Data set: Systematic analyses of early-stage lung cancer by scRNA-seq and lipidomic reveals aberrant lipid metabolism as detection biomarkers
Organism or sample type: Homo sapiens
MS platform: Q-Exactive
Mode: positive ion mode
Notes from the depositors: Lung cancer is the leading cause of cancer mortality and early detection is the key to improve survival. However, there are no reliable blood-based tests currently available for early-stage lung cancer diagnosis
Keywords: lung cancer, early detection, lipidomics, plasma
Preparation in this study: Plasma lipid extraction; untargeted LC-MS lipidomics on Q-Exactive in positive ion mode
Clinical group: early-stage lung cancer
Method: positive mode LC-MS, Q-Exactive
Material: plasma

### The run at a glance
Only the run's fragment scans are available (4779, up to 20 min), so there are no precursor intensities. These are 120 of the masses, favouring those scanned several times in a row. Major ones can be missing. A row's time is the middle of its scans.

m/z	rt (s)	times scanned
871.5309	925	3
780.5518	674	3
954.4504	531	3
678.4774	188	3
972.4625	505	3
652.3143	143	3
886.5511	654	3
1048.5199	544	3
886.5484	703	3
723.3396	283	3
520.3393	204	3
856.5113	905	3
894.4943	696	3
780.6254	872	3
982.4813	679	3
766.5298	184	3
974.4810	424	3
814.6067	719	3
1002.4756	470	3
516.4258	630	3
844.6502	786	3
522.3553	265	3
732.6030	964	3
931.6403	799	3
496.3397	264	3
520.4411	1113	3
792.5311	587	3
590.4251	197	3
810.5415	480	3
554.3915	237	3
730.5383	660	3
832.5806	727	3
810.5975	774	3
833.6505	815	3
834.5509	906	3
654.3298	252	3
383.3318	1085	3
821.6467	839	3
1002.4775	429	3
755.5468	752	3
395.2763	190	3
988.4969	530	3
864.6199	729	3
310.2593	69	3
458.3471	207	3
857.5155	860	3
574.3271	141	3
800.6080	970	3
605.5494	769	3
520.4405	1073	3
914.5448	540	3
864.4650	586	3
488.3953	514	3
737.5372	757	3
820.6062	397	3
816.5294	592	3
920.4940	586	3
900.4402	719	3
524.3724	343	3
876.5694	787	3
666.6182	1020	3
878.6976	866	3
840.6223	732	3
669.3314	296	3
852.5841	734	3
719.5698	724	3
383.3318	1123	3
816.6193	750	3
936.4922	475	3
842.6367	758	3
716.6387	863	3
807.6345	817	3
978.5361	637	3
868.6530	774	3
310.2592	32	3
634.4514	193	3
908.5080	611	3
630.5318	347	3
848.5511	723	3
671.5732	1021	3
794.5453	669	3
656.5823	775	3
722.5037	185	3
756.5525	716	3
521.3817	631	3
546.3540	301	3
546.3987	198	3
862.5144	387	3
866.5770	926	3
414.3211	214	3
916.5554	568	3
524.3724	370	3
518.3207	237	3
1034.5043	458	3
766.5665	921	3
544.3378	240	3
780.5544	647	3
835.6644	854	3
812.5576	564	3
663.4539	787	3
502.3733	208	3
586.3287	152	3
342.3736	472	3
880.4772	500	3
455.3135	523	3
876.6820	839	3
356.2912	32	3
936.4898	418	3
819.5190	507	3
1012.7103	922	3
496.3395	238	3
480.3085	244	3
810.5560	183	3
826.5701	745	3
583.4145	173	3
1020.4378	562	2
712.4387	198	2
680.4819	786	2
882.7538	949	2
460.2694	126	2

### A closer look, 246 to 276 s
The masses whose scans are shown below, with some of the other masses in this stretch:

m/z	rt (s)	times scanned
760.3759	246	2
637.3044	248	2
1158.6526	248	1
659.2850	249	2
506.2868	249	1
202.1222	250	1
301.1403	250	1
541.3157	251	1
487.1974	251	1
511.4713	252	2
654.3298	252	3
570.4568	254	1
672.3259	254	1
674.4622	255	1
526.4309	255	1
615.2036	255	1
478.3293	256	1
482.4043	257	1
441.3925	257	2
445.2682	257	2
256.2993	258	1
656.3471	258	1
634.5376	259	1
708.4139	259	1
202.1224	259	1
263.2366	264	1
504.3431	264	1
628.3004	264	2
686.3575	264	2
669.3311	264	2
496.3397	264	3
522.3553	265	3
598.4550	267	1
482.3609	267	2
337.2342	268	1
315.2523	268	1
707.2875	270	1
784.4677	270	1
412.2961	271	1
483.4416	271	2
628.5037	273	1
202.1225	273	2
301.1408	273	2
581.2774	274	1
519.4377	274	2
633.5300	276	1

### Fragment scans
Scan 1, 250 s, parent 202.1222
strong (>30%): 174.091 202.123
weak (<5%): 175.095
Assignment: Tentatively 6-ethoxy-2,4-dimethylquinoline, CCOc1ccc2nc(C)cc(C)c2c1 (C13H15NO, [M+H]+). Class: Quinolines and derivatives.
Peak assignments: 202.123: C13H16NO+ precursor; 174.091: C11H12NO+ (loss of C2H4)
Structure candidates for C13H15NO [M+H]+, most likely first: 6-ethoxy-2,4-dimethylquinoline, CCOc1ccc2nc(C)cc(C)c2c1: 0.67; other: 0.33

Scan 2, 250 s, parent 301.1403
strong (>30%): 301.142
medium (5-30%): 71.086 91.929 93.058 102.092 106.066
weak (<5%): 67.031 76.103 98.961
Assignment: By mass alone: 106.066 C7H8N+, 71.086 C5H11+.

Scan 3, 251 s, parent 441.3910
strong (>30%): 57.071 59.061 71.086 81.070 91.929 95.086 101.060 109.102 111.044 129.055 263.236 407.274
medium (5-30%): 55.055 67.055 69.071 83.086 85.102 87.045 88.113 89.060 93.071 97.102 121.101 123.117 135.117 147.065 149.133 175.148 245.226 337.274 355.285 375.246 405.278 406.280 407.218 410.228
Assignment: C27H53O4+; most likely C27H52O4 as [M+H]+. No structure assigned. Class: Fatty Acyls.
Peak assignments: 355.285: C21H39O4+ (loss of C6H14); 175.148: C13H19+; 149.133: C11H17+; 147.065: C6H11O4+; 135.117: C10H15+; 129.055: C6H9O3+; 123.117: C9H15+; 121.101: C9H13+; 111.044: C6H7O2+; 109.102: C8H13+; 101.060: C5H9O2+; 97.102: C7H13+; 95.086: C7H11+; 93.071: C7H9+; 87.045: C4H7O2+; 85.102: C6H13+; 83.086: C6H11+; 81.070: C6H9+; 71.086: C5H11+; 69.071: C5H9+; 67.055: C5H7+; 57.071: C4H9+; 55.055: C4H7+

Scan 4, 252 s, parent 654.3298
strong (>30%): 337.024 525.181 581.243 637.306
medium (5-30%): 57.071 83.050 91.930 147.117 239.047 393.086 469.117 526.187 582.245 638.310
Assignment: Tentatively CC(C)(C)c1ccc(OP2(=O)OCC3(CO2)COP(=O)(Oc2ccc(C(C)(C)C)cc2C(C)(C)C)OC3)c(C(C)(C)C)c1 (C33H50O8P2, [M+NH4]+). Class: Organic phosphoric acids and derivatives.
Peak assignments: 637.306: C33H51O8P2+ (loss of NH3); 581.243: C29H43O8P2+ (loss of C4H11N); 525.181: C25H35O8P2+; 469.117: C21H27O8P2+; 393.086: C15H23O8P2+; 147.117: C11H15+; 83.050: C5H7O+; 57.071: C4H9+
Structure candidates for C33H50O8P2 [M+NH4]+, most likely first: CC(C)(C)c1ccc(OP2(=O)OCC3(CO2)COP(=O)(Oc2ccc(C(C)(C)C)cc2C(C)(C)C)OC3)c(C(C)(C)C)c1: 0.64; other: 0.36

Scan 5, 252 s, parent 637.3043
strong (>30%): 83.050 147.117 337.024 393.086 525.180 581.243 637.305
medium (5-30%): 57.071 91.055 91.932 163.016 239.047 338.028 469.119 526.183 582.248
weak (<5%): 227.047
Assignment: Comes out with scan 4, and together they fit one molecule, C33H50O8P2, as [M+NH4]+ there and [M+H]+ here. That would make the ion C33H51O8P2+.
Peak assignments: 637.305: C33H51O8P2+ precursor; 581.243: C29H43O8P2+ (loss of C4H8); 525.180: C25H35O8P2+; 469.119: C21H27O8P2+; 393.086: C15H23O8P2+; 239.047: C11H12O4P+; 227.047: C10H12O4P+; 163.016: C5H8O4P+; 147.117: C11H15+; 91.055: C7H7+; 83.050: C5H7O+; 57.071: C4H9+

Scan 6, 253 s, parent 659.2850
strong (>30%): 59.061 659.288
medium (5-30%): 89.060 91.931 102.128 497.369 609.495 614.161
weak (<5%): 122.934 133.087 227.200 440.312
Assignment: Appears at about the same time as scan 4, and the two masses fit one molecule, C33H50O8P2, as [M+NH4]+ there and [M+Na]+ here. That would make the ion C33H50NaO8P2+.

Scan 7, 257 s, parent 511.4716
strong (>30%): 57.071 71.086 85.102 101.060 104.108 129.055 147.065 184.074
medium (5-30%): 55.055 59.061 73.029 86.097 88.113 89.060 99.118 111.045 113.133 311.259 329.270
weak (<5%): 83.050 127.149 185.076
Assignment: By mass alone: 113.133 C8H17+, 104.108 C5H14NO+, 99.118 C7H15+, 89.060 C4H9O2+, 88.113 C5H14N+, 86.097 C5H12N+, 85.102 C6H13+, 73.029 C3H5O2+, 71.086 C5H11+, 59.061 C2H7N2+, 57.071 C4H9+, 55.055 C4H7+.

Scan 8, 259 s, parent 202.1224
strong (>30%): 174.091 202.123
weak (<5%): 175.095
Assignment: Tentatively 6-ethoxy-2,4-dimethylquinoline, CCOc1ccc2nc(C)cc(C)c2c1 (C13H15NO, [M+H]+). Class: Quinolines and derivatives.
Peak assignments: 202.123: C13H16NO+ precursor; 174.091: C11H12NO+ (loss of C2H4)
Structure candidates for C13H15NO [M+H]+, most likely first: 6-ethoxy-2,4-dimethylquinoline, CCOc1ccc2nc(C)cc(C)c2c1: 0.67; other: 0.33

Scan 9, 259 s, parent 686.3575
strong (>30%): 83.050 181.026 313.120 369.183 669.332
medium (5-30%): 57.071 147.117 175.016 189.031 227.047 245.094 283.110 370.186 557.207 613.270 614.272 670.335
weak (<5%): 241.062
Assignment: C34H58NO9P2+; most likely C34H54O9P2 as [M+NH4]+. No structure assigned.
Peak assignments: 669.332: C34H55O9P2+ (loss of NH3); 613.270: C30H47O9P2+ (loss of C4H11N); 557.207: C26H39O9P2+; 369.183: C19H30O5P+; 313.120: C15H22O5P+; 283.110: C14H20O4P+; 245.094: C11H18O4P+; 241.062: C11H14O4P+; 227.047: C10H12O4P+; 189.031: C7H10O4P+; 181.026: C5H10O5P+; 175.016: C6H8O4P+; 147.117: C11H15+; 83.050: C5H7O+; 57.071: C4H9+

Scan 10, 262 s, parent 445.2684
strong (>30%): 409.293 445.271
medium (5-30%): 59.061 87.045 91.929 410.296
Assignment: Losses from the precursor: HCl to 409.293. By mass alone: 87.045 C4H7O2+, 59.061 C2H7N2+.

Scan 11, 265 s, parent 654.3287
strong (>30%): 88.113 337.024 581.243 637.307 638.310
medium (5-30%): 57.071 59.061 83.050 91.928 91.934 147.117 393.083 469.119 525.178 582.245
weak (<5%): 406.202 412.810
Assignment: Best ion formula, uncertain: C33H54NO8P2+.
Peak assignments: 637.307: C33H51O8P2+ (loss of NH3); 581.243: C29H43O8P2+ (loss of C4H11N); 525.178: C25H35O8P2+; 469.119: C21H27O8P2+; 147.117: C11H15+; 83.050: C5H7O+; 57.071: C4H9+

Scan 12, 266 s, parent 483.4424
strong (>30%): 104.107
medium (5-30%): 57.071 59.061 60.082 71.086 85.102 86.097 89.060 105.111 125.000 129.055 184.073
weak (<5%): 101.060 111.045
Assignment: By mass alone: 104.107 C5H14NO+, 89.060 C4H9O2+, 86.097 C5H12N+, 85.102 C6H13+, 71.086 C5H11+, 60.082 C3H10N+, 59.061 C2H7N2+, 57.071 C4H9+.

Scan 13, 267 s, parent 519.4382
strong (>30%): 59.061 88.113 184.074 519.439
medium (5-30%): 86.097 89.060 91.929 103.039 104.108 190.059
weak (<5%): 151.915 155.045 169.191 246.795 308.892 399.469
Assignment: By mass alone: 104.108 C5H14NO+, 103.039 C4H7O3+, 89.060 C4H9O2+, 88.113 C5H14N+, 86.097 C5H12N+, 59.061 C2H7N2+.

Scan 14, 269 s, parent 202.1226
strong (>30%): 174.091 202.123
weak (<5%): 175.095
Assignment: Tentatively 6-ethoxy-2,4-dimethylquinoline, CCOc1ccc2nc(C)cc(C)c2c1 (C13H15NO, [M+H]+).
Peak assignments: 202.123: C13H16NO+ precursor; 174.091: C11H12NO+ (loss of C2H4)
Structure candidates for C13H15NO [M+H]+, most likely first: 6-ethoxy-2,4-dimethylquinoline, CCOc1ccc2nc(C)cc(C)c2c1: 0.66; other: 0.34

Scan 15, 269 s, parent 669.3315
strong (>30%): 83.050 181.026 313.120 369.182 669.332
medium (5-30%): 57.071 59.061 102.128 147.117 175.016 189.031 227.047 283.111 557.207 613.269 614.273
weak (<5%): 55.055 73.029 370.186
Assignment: Appears at about the same time as scan 9, and the two masses fit one molecule, C34H54O9P2, as [M+NH4]+ there and [M+H]+ here. So this ion is probably C34H55O9P2+.
Peak assignments: 669.332: C34H55O9P2+ precursor; 613.269: C30H47O9P2+ (loss of C4H8); 557.207: C26H39O9P2+; 369.182: C19H30O5P+; 313.120: C15H22O5P+; 227.047: C10H12O4P+; 189.031: C7H10O4P+; 181.026: C5H10O5P+; 175.016: C6H8O4P+; 147.117: C11H15+; 83.050: C5H7O+; 73.029: C3H5O2+; 57.071: C4H9+; 55.055: C4H7+
Structure candidates for C34H54O9P2 [M+H]+, most likely first: COP(=O)(OCC1(CO)COP(=O)(Oc2ccc(C(C)(C)C)cc2C(C)(C)C)OC1)Oc1ccc(C(C)(C)C)cc1C(C)(C)C (in silico): 0.15; other: 0.85

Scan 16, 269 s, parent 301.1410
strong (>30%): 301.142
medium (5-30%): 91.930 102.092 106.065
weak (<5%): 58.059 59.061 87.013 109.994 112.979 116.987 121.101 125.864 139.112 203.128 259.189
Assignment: By mass alone: 121.101 C9H13+, 106.065 C7H8N+, 59.061 C2H7N2+.

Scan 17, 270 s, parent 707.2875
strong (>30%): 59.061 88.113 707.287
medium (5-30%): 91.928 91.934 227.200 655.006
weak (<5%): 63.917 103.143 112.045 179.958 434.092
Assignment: By mass alone: 88.113 C5H14N+, 59.061 C2H7N2+.

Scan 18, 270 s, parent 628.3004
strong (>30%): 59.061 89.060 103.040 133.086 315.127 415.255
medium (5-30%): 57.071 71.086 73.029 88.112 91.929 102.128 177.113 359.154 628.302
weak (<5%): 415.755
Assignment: By mass alone: 103.040 C4H7O3+, 102.128 C6H16N+, 89.060 C4H9O2+, 88.112 C5H14N+, 73.029 C3H5O2+, 71.086 C5H11+, 59.061 C2H7N2+, 57.071 C4H9+.

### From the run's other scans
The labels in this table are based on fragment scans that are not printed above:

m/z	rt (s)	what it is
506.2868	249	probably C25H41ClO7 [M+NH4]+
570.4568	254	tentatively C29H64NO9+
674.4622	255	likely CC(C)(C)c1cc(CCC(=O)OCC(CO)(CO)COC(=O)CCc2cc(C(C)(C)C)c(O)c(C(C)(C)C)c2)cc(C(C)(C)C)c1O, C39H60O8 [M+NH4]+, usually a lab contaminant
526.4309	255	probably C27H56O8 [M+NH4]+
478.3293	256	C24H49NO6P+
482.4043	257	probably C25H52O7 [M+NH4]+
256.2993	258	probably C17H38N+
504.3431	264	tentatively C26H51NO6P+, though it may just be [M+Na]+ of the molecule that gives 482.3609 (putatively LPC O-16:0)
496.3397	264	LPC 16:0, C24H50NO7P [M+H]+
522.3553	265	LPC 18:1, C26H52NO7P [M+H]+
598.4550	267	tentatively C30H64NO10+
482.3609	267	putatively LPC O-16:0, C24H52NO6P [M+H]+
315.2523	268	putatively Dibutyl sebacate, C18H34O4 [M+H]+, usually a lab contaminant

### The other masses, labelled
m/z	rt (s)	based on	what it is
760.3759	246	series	likely an ethoxylated polymer, in a series 44.026 Da apart in neutral mass
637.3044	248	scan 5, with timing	probably [M+H]+ of the molecule that gives 654.3298 (C33H50O8P2), usually a lab contaminant
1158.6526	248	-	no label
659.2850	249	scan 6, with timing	probably [M+Na]+ of the molecule that gives 654.3298 (C33H50O8P2), usually a lab contaminant
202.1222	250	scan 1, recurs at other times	tentatively 6-ethoxy-2,4-dimethylquinoline, C13H15NO [M+H]+ (perhaps background, or a peak's tail)
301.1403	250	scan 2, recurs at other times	no label (perhaps background, or a peak's tail)
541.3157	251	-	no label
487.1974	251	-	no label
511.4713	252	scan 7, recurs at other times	no label (perhaps background, or a peak's tail)
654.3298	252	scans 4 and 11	tentatively CC(C)(C)c1ccc(OP2(=O)OCC3(CO2)COP(=O)(Oc2ccc(C(C)(C)C)cc2C(C)(C)C)OC3)c(C(C)(C)C)c1, C33H50O8P2 [M+NH4]+, usually a lab contaminant
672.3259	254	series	likely an ethoxylated polymer, in a series 44.026 Da apart in neutral mass
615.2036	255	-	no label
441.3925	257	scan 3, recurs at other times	probably C27H52O4 [M+H]+ (perhaps background, or a peak's tail)
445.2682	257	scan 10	no label
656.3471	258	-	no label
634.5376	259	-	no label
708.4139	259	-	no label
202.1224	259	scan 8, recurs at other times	tentatively 6-ethoxy-2,4-dimethylquinoline, C13H15NO [M+H]+ (perhaps background, or a peak's tail)
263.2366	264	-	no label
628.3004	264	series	likely an ethoxylated polymer, in a series 44.026 Da apart in neutral mass
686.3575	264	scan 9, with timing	probably [M+NH4]+ of the molecule that gives 669.3311 (C34H54O9P2)
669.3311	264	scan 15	probably C34H54O9P2 [M+H]+
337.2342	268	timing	probably [M+Na]+ of the molecule that gives 315.2523 (putatively Dibutyl sebacate), usually a lab contaminant
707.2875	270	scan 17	no label
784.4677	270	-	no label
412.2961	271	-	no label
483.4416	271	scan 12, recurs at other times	no label (perhaps background, or a peak's tail)
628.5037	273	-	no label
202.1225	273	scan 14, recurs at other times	tentatively 6-ethoxy-2,4-dimethylquinoline, C13H15NO [M+H]+ (perhaps background, or a peak's tail)
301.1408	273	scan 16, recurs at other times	no label (perhaps background, or a peak's tail)
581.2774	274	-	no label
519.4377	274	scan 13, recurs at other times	no label (perhaps background, or a peak's tail)
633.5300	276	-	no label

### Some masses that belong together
- At 252 s, 3 masses probably come from one molecule, tentatively CC(C)(C)c1ccc(OP2(=O)OCC3(CO2)COP(=O)(Oc2ccc(C(C)(C)C)cc2C(C)(C)C)OC3)c(C(C)(C)C)c1 (C33H50O8P2), usually a lab contaminant: 654.3298 [M+NH4]+, 637.3044 [M+H]+ and 659.2850 [M+Na]+.
- At 264 s, 2 masses probably come from one molecule, C34H54O9P2: 669.3311 [M+H]+ and 686.3575 [M+NH4]+.
- At 268 s, 2 masses probably come from one molecule, putatively Dibutyl sebacate (C18H34O4), usually a lab contaminant: 315.2523 [M+H]+ and 337.2342 [M+Na]+.